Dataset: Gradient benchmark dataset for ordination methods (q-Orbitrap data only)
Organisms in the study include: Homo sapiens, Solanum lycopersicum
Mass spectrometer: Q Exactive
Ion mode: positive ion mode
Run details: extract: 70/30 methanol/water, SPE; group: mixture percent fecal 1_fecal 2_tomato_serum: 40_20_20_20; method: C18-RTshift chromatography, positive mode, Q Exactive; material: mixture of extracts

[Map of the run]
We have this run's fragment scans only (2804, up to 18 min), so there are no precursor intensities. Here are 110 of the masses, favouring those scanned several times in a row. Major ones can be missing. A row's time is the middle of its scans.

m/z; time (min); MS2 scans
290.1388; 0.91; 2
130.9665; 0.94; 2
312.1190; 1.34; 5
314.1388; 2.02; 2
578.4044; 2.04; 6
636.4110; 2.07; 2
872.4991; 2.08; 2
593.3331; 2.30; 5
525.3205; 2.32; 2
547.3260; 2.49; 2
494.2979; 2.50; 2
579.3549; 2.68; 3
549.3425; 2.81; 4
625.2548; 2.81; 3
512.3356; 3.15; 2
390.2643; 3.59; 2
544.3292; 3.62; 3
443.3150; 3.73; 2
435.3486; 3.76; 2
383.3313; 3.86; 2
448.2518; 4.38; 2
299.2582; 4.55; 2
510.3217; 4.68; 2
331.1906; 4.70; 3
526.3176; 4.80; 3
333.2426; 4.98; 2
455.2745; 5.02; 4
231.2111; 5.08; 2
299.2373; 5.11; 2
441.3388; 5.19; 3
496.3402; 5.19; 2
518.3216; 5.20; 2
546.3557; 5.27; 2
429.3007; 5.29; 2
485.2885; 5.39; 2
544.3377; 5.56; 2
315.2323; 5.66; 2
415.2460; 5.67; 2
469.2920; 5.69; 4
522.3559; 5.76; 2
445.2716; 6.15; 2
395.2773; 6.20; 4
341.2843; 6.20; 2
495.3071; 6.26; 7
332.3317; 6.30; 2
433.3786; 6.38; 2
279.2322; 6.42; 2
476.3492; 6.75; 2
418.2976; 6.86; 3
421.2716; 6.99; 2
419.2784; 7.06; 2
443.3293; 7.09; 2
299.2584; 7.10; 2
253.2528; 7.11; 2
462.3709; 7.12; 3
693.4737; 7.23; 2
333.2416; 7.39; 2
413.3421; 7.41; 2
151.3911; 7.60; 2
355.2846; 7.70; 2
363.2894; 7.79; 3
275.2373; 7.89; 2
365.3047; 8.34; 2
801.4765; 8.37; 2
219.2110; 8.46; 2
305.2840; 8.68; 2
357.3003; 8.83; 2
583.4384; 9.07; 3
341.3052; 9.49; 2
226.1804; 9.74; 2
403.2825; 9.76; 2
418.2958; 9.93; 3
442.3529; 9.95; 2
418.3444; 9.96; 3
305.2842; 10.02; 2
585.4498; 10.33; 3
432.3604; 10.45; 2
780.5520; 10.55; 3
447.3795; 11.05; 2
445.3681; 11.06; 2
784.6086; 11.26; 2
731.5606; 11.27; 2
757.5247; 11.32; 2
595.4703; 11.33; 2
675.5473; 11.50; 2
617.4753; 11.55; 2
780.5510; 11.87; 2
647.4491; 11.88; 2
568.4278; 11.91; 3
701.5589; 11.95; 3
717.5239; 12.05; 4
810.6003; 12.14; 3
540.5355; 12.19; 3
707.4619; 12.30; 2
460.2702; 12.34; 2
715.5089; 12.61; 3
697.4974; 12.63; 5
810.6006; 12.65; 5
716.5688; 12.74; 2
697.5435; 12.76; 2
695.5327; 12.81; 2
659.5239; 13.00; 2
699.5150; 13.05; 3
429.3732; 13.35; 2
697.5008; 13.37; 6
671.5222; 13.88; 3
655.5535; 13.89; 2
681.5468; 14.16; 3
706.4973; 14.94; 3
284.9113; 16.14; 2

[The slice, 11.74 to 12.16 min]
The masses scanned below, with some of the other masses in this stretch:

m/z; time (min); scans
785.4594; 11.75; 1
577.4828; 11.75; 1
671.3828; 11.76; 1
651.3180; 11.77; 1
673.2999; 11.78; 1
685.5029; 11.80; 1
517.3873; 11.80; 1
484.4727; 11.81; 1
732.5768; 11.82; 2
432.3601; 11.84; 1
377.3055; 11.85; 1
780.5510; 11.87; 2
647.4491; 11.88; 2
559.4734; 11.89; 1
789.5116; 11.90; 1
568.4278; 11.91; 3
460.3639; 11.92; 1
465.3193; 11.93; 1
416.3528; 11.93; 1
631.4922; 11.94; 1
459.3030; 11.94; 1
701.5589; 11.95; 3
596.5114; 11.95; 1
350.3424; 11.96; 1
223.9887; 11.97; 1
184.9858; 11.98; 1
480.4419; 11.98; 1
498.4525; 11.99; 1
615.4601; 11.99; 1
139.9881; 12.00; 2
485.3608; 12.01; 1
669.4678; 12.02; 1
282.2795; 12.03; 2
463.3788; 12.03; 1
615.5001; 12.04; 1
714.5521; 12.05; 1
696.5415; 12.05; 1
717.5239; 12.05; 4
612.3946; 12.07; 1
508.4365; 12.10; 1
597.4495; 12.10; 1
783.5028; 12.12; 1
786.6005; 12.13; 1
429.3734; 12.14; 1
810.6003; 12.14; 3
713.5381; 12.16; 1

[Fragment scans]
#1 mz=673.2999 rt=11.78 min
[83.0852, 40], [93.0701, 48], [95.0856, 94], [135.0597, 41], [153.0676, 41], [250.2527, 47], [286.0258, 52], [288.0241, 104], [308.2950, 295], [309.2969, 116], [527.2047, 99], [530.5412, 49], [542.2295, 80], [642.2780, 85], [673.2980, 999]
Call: Ion formula C38H42N4NaO6+; adduct and structure open. This ion alone may not settle the call.

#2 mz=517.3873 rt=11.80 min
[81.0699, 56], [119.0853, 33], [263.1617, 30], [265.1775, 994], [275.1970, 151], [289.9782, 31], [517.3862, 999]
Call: C30H54NaO5+; most likely C30H54O5 as [M+Na]+. No structure assigned.
Peaks:
- 81.0699 C6H9+
- 265.1775 C14H26NaO3+
- 517.3862 precursor

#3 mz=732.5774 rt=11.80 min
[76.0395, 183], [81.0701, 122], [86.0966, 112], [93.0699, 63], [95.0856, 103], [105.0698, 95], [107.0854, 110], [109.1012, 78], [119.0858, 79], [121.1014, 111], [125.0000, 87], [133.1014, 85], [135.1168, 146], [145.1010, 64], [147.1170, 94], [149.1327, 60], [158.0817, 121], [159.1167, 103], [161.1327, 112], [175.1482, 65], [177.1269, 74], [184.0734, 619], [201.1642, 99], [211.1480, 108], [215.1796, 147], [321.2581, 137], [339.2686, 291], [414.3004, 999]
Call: Low-mass fragments fit 161.1327 C12H17+, 159.1167 C12H15+, 158.0817 C7H12NO3+, 149.1327 C11H17+, 147.1170 C11H15+, 145.1010 C11H13+, 119.0858 C9H11+, 109.1012 C8H13+, 107.0854 C8H11+, 105.0698 C8H9+, 95.0856 C7H11+, 93.0699 C7H9+, 86.0966 C5H12N+, 81.0701 C6H9+, 76.0395 C2H6NO2+.

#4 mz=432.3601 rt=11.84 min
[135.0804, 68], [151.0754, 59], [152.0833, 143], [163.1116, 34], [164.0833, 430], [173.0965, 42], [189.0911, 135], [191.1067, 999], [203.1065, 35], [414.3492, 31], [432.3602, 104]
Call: Low-mass fragments fit 151.0754 C9H11O2+, 135.0804 C9H11O+. Tentative formulas, best first: C26H46N3O2+, score 0.49.

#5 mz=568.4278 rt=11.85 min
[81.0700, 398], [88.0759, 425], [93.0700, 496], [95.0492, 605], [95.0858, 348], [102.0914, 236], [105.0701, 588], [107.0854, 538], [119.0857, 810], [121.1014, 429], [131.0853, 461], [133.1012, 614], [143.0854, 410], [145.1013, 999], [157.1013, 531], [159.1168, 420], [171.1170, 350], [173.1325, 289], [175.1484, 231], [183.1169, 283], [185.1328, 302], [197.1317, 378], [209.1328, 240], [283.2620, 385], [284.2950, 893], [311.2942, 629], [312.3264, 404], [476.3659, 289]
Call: Low-mass fragments fit 173.1325 C13H17+, 171.1170 C13H15+, 159.1168 C12H15+, 157.1013 C12H13+, 145.1013 C11H13+, 143.0854 C11H11+, 131.0853 C10H11+, 119.0857 C9H11+, 107.0854 C8H11+, 105.0701 C8H9+, 102.0914 C5H12NO+, 95.0858 C7H11+, 95.0492 C6H7O+, 93.0700 C7H9+, 88.0759 C4H10NO+, 81.0700 C6H9+.

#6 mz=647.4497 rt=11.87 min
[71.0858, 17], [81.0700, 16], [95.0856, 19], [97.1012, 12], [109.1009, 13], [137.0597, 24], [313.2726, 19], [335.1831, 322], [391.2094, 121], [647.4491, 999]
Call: C36H64NaO8+; most likely C36H64O8 as [M+Na]+. No structure assigned.
Peaks:
- 71.0858 C5H11+
- 81.0700 C6H9+
- 95.0856 C7H11+
- 109.1009 C8H13+
- 137.0597 C8H9O2+
- 335.1831 C17H28NaO5+
- 391.2094 C20H32NaO6+
- 647.4491 precursor

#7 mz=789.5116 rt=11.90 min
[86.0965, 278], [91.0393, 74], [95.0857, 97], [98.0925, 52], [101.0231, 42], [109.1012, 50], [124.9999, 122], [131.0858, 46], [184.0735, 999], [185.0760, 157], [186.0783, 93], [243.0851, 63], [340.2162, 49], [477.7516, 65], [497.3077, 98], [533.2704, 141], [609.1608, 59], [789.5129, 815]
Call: Low-mass fragments fit 109.1012 C8H13+, 95.0857 C7H11+, 91.0393 C3H7O3+, 86.0965 C5H12N+.

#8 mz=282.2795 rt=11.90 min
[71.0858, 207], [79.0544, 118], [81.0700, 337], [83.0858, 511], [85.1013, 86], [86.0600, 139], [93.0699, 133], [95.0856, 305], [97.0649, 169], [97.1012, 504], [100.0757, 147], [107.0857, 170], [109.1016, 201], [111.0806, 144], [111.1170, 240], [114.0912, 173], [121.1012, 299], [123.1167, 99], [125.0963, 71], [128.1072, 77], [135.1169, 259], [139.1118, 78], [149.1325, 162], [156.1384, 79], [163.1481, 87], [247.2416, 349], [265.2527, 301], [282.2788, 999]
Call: A weak lead: FA 18:1 amide, C18H35NO, [M+H]+.
Peaks:
- 71.0858 C5H11+
- 79.0544 C6H7+
- 81.0700 C6H9+
- 83.0858 C6H11+
- 85.1013 C6H13+
- 86.0600 C4H8NO+
- 93.0699 C7H9+
- 95.0856 C7H11+
- 97.0649 C6H9O+
- 97.1012 C7H13+
- 100.0757 C5H10NO+
- 107.0857 C8H11+
- 109.1016 C8H13+
- 111.0806 C7H11O+
- 111.1170 C8H15+
- 114.0912 C6H12NO+
- 125.0963 C8H13O+
- 128.1072 C7H14NO+
- 139.1118 C9H15O+
- 149.1325 C11H17+
- 156.1384 C9H18NO+
- 247.2416 C18H31+ (loss of H2O + NH3)
- 265.2527 C18H33O+ (loss of NH3)
- 282.2788 precursor

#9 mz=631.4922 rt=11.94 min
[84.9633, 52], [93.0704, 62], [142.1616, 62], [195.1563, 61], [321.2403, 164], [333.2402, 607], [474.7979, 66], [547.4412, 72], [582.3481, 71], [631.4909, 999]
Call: Best ion formula, uncertain: C37H68NaO6+.
Peaks:
- 93.0704 C7H9+
- 321.2403 C18H34NaO3+
- 333.2402 C19H34NaO3+
- 631.4909 precursor

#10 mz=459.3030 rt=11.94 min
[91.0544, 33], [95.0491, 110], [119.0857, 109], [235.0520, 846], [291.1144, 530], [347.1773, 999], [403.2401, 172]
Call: C28H44O3P+; most likely C28H43O3P as [M+H]+. No structure assigned. Likely class: Benzene and substituted derivatives.
Peaks:
- 119.0857 C9H11+
- 235.0520 C12H12O3P+
- 291.1144 C16H20O3P+
- 347.1773 C20H28O3P+
- 403.2401 C24H36O3P+ (loss of C4H8)
Structure candidates for C28H43O3P [M+H]+, most likely first:
- bis(2,4-ditert-butylphenyl) hydrogen phosphite, CC(C)(C)c1ccc(OP(O)Oc2ccc(C(C)(C)C)cc2C(C)(C)C)c(C(C)(C)C)c1 0.30
- bis(3,5-ditert-butylphenyl) hydrogen phosphite, CC(C)(C)c1cc(OP(O)Oc2cc(C(C)(C)C)cc(C(C)(C)C)c2)cc(C(C)(C)C)c1 0.03
- bis(3,4-ditert-butylphenyl) hydrogen phosphite, CC(C)(C)c1ccc(OP(O)Oc2ccc(C(C)(C)C)c(C(C)(C)C)c2)cc1C(C)(C)C 0.03
- something else 0.64

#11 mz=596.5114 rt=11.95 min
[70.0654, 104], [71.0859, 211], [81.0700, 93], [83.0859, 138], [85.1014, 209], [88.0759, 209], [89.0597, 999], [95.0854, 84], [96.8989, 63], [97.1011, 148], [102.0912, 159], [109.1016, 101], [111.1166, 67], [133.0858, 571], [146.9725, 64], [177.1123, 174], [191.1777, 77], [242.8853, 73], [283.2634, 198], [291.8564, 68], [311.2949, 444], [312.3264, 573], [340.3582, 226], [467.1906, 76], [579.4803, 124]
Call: Best ion formula, uncertain: C32H70NO8+.
Peaks:
- 71.0859 C5H11+
- 81.0700 C6H9+
- 83.0859 C6H11+
- 85.1014 C6H13+
- 95.0854 C7H11+
- 97.1011 C7H13+
- 109.1016 C8H13+
- 111.1166 C8H15+
- 283.2634 C18H35O2+
- 311.2949 C20H39O2+
- 312.3264 C20H42NO+

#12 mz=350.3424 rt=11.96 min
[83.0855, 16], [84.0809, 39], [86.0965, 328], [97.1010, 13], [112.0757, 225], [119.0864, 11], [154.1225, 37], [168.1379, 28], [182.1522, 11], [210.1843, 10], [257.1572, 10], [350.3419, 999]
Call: C23H44NO+; most likely C23H43NO as [M+H]+. No structure assigned. Likely class: Piperidines.
Peaks:
- 83.0855 C6H11+
- 84.0809 C5H10N+
- 86.0965 C5H12N+
- 112.0757 C6H10NO+
- 154.1225 C9H16NO+
- 168.1379 C10H18NO+
- 350.3419 precursor

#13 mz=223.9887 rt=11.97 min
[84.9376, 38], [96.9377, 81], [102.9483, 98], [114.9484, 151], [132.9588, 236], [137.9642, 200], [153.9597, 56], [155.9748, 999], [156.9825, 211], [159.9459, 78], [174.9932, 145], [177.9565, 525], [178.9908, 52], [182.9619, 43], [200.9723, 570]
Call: Likely inorganic or metal-containing ion.

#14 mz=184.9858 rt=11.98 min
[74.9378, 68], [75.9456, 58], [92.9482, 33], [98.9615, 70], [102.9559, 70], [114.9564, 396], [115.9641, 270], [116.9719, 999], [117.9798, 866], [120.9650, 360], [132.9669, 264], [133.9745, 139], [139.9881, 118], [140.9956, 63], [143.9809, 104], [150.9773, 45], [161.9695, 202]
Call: Likely inorganic or metal-containing ion.

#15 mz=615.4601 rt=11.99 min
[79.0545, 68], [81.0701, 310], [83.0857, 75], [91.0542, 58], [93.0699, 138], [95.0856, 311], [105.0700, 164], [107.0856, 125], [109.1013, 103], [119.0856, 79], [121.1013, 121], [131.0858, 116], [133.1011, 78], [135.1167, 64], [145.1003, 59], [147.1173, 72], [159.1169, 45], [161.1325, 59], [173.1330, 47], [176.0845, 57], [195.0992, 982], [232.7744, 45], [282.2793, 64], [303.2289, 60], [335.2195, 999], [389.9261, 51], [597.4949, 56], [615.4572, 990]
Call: Best ion formula, uncertain: C36H64NaO6+.
Peaks:
- 79.0545 C6H7+
- 81.0701 C6H9+
- 83.0857 C6H11+
- 91.0542 C7H7+
- 93.0699 C7H9+
- 95.0856 C7H11+
- 105.0700 C8H9+
- 107.0856 C8H11+
- 109.1013 C8H13+
- 119.0856 C9H11+
- 131.0858 C10H11+
- 145.1003 C11H13+
- 147.1173 C11H15+
- 159.1169 C12H15+
- 161.1325 C12H17+
- 173.1330 C13H17+
- 195.0992 C9H16NaO3+
- 303.2289 C18H32NaO2+
- 335.2195 C18H32NaO4+
- 615.4572 precursor

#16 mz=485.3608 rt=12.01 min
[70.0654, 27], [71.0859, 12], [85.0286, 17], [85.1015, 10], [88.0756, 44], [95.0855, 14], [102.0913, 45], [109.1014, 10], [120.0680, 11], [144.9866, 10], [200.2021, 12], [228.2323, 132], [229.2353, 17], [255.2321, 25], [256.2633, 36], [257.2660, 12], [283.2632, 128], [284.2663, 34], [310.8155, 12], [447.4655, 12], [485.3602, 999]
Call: Low-mass fragments fit 109.1014 C8H13+, 102.0913 C5H12NO+, 95.0855 C7H11+, 88.0756 C4H10NO+, 85.1015 C6H13+, 85.0286 C4H5O2+, 71.0859 C5H11+, 70.0654 C4H8N+. Commonly read as 70.0654 (proline immonium), though other structures fit.

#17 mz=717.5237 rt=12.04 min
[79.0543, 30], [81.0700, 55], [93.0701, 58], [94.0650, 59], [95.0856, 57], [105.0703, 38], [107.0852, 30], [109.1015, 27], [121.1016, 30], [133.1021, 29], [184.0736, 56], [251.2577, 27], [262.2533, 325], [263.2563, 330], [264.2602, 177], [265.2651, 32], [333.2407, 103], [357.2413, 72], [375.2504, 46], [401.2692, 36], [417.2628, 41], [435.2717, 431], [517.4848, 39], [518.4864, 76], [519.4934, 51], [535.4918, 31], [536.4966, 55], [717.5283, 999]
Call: Low-mass fragments fit 109.1015 C8H13+, 107.0852 C8H11+, 105.0703 C8H9+, 95.0856 C7H11+, 94.0650 C6H8N+, 93.0701 C7H9+, 81.0700 C6H9+, 79.0543 C6H7+.

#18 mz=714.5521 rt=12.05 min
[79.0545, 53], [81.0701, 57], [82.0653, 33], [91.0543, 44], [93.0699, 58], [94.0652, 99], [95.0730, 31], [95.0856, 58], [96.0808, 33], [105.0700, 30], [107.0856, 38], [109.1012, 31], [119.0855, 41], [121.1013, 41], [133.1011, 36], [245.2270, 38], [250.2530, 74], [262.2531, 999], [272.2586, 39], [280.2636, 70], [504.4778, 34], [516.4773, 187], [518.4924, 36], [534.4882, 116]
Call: C40H76NO9+; most likely C40H75NO9 as [M+H]+. No structure assigned. Likely class: Sphingolipids.
Peaks:
- 79.0545 C6H7+
- 81.0701 C6H9+
- 91.0543 C7H7+
- 93.0699 C7H9+
- 94.0652 C6H8N+
- 95.0856 C7H11+
- 119.0855 C9H11+
- 250.2530 C17H32N+
- 262.2531 C18H32N+
- 280.2636 C18H34NO+
- 516.4773 C34H62NO2+
- 534.4882 C34H64NO3+

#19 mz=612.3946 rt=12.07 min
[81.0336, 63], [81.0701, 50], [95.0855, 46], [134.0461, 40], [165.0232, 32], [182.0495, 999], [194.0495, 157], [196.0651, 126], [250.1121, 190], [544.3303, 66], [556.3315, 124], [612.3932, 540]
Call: Neutral losses: C4H8 to 556.3315. Low-mass fragments fit 81.0701 C6H9+, 81.0336 C5H5O+. Tentative formulas, best first: C33H60NO5P2+, score 0.18.

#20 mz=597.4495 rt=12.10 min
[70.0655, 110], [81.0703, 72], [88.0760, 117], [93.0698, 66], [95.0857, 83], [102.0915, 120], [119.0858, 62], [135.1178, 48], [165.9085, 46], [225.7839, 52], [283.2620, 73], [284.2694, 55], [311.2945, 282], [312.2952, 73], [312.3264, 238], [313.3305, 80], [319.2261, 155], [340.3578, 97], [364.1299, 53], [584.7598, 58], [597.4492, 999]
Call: Low-mass fragments fit 119.0858 C9H11+, 102.0915 C5H12NO+, 95.0857 C7H11+, 93.0698 C7H9+, 88.0760 C4H10NO+, 81.0703 C6H9+, 70.0655 C4H8N+. Commonly read as 70.0655 (proline immonium), though other structures fit.

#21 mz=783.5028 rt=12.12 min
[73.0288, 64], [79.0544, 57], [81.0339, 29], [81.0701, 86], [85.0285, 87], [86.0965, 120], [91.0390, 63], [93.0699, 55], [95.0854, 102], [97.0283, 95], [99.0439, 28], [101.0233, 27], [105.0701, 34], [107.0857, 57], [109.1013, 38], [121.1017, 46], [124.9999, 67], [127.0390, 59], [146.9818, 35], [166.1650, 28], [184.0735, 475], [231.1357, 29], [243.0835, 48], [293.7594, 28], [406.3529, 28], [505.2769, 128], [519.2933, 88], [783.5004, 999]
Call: Low-mass fragments fit 127.0390 C6H7O3+, 109.1013 C8H13+, 107.0857 C8H11+, 105.0701 C8H9+, 101.0233 C4H5O3+, 99.0439 C5H7O2+, 97.0283 C5H5O2+, 95.0854 C7H11+, 93.0699 C7H9+, 91.0390 C3H7O3+, 86.0965 C5H12N+, 85.0285 C4H5O2+, 81.0701 C6H9+, 81.0339 C5H5O+, 79.0544 C6H7+, 73.0288 C3H5O2+.

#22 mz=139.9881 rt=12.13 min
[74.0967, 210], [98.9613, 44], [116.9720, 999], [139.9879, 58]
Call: Likely inorganic or metal-containing ion. A better scan would help confirm this.

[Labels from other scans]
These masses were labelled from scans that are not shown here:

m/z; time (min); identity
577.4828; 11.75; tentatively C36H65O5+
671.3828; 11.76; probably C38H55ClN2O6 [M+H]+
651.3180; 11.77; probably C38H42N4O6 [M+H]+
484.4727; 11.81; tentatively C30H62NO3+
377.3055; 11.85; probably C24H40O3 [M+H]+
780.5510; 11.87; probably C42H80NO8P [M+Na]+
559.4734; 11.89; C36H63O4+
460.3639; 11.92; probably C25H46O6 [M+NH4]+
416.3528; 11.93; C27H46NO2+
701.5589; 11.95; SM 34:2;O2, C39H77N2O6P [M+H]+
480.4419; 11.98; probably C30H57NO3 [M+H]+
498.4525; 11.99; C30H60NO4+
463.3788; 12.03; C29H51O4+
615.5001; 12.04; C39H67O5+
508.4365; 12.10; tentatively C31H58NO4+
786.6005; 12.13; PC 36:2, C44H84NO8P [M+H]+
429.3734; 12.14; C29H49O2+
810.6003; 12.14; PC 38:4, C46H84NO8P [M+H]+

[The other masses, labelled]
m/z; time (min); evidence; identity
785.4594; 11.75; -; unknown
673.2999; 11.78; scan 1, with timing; probably [M+Na]+ of the molecule that gives 651.3180 (C38H42N4O6)
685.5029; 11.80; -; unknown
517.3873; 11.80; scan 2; probably C30H54O5 [M+Na]+
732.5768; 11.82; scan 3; unknown
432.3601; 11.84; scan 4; unknown
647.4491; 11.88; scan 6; probably C36H64O8 [M+Na]+
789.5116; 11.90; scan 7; unknown
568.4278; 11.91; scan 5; unknown
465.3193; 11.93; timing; probably [M+Na]+ of the molecule that gives 460.3639 (C25H46O6)
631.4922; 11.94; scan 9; tentatively C37H68NaO6+
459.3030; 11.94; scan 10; probably C28H43O3P [M+H]+
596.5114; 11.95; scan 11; tentatively C32H70NO8+
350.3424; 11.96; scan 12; probably C23H43NO [M+H]+
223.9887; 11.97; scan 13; probably an inorganic or metal-containing ion
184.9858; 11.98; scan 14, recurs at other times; probably an inorganic or metal-containing ion (perhaps background, or a peak's tail)
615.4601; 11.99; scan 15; tentatively C36H64NaO6+
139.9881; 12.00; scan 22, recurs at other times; probably an inorganic or metal-containing ion (perhaps background, or a peak's tail)
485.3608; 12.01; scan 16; unknown
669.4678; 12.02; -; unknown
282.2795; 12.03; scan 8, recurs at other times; tentatively FA 18:1 amide, C18H35NO [M+H]+, usually a lab contaminant (perhaps background, or a peak's tail)
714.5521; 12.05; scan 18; probably C40H75NO9 [M+H]+
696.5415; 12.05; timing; probably [M+H-H2O]+ of the molecule that gives 714.5521 (C40H75NO9)
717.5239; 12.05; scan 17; unknown
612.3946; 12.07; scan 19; unknown
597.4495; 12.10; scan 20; unknown
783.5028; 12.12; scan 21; unknown
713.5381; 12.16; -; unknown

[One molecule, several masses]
- At 11.77 min, 2 masses probably come from one molecule, C38H42N4O6: 651.3180 [M+H]+ and 673.2999 [M+Na]+.
- At 11.92 min, 2 masses probably come from one molecule, C25H46O6: 460.3639 [M+NH4]+ and 465.3193 [M+Na]+.
- At 12.05 min, 2 masses probably come from one molecule, C40H75NO9: 714.5521 [M+H]+ and 696.5415 [M+H-H2O]+.